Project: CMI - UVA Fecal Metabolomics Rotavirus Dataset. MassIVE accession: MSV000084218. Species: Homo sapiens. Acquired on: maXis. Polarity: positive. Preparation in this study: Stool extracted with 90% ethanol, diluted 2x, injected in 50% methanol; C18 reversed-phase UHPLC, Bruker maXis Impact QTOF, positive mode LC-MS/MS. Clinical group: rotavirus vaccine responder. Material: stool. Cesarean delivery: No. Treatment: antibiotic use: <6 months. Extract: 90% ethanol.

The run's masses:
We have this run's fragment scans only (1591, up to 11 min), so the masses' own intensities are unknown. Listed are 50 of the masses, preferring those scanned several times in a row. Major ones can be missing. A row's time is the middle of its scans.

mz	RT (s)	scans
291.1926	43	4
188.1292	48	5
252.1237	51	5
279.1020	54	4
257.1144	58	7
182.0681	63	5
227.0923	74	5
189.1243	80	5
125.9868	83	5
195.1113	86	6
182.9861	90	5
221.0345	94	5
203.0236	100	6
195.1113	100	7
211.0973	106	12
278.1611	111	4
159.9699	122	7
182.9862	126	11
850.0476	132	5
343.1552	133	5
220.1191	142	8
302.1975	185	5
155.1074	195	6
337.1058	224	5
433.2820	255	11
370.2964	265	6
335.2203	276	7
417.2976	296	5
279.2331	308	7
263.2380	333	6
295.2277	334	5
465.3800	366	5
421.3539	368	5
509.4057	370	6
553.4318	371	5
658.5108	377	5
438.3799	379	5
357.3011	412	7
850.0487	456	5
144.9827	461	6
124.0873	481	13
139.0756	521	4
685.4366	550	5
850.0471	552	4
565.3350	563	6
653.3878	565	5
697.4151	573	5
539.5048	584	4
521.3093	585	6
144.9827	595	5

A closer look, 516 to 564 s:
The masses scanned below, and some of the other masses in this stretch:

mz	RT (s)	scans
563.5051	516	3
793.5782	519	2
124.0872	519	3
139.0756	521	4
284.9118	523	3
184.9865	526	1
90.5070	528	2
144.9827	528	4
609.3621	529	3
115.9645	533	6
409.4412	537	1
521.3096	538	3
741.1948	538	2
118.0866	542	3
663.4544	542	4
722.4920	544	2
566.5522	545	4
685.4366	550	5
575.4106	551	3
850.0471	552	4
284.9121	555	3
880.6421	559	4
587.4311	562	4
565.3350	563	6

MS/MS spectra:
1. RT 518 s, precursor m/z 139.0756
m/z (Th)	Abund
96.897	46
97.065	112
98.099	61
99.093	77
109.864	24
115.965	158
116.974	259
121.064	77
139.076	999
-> Ion C8H11O2+, likely [M+H]+ of C8H10O2; structure open.

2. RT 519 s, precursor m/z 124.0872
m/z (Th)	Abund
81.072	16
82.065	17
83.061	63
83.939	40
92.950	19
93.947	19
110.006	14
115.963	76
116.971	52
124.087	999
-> Composition C6H10N3+; not identified further. A better scan would help confirm this.

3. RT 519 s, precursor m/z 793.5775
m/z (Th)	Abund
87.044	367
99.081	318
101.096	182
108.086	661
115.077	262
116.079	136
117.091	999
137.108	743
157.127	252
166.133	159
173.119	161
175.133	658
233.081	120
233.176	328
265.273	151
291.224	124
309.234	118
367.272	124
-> Low-mass fragments fit 137.108 C8H13N2+, 87.044 C4H7O2+.

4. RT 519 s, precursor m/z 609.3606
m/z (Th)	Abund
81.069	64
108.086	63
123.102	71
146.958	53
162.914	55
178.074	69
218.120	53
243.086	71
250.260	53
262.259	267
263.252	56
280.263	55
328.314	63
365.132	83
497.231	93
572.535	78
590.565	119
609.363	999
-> No annotation.

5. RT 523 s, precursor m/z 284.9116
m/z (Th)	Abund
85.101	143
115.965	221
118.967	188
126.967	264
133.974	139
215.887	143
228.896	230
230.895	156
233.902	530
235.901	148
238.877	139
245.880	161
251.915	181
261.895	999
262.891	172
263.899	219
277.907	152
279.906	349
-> Likely inorganic or metal-containing ion.

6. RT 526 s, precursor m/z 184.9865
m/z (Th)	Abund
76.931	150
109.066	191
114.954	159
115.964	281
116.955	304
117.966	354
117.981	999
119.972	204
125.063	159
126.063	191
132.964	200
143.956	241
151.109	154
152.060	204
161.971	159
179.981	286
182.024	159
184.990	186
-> Likely inorganic or metal-containing ion.

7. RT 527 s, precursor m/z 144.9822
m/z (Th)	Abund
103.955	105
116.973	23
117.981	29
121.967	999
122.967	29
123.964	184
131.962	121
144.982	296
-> Likely inorganic or metal-containing ion.

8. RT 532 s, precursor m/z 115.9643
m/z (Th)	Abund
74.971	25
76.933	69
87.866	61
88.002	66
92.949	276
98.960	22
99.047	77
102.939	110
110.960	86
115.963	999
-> Likely inorganic or metal-containing ion.

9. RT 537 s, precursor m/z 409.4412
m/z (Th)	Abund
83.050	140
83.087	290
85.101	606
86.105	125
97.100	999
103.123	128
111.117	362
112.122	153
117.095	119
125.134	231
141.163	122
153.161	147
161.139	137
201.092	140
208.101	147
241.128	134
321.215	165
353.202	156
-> Low-mass fragments fit 111.117 C8H15+, 103.123 C5H15N2+, 85.101 C6H13+, 83.050 C5H7O+.

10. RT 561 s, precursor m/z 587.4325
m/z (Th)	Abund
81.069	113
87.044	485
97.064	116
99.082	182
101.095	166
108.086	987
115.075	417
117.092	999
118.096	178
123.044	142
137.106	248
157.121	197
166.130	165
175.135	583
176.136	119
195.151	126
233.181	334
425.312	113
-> Best ion formula, uncertain: C36H59O6+. A better scan would help confirm this. Much of the strong signal is not assigned to this ion.

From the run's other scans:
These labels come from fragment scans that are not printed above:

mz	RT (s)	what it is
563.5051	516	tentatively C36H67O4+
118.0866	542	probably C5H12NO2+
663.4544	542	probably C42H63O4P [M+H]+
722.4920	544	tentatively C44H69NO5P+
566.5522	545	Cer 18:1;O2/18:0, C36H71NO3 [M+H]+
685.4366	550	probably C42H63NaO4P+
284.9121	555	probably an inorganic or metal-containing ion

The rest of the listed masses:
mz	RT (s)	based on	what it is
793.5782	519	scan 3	no label
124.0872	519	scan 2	probably C6H10N3+
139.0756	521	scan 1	probably C8H10O2 [M+H]+
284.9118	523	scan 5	probably an inorganic or metal-containing ion
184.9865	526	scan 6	probably an inorganic or metal-containing ion
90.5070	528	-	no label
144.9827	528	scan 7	probably an inorganic or metal-containing ion
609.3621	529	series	probably an ethoxylated polymer, in a series 44.026 Da apart in neutral mass
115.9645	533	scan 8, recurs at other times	probably an inorganic or metal-containing ion (perhaps background, or a peak's tail)
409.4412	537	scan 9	no label
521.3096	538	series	probably an ethoxylated polymer, in a series 44.026 Da apart in neutral mass
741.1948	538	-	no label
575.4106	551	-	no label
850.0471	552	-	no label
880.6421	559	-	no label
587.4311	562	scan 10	tentatively C36H59O6+ (the spectrum may be mixed)
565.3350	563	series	probably an ethoxylated polymer, in a series 44.026 Da apart in neutral mass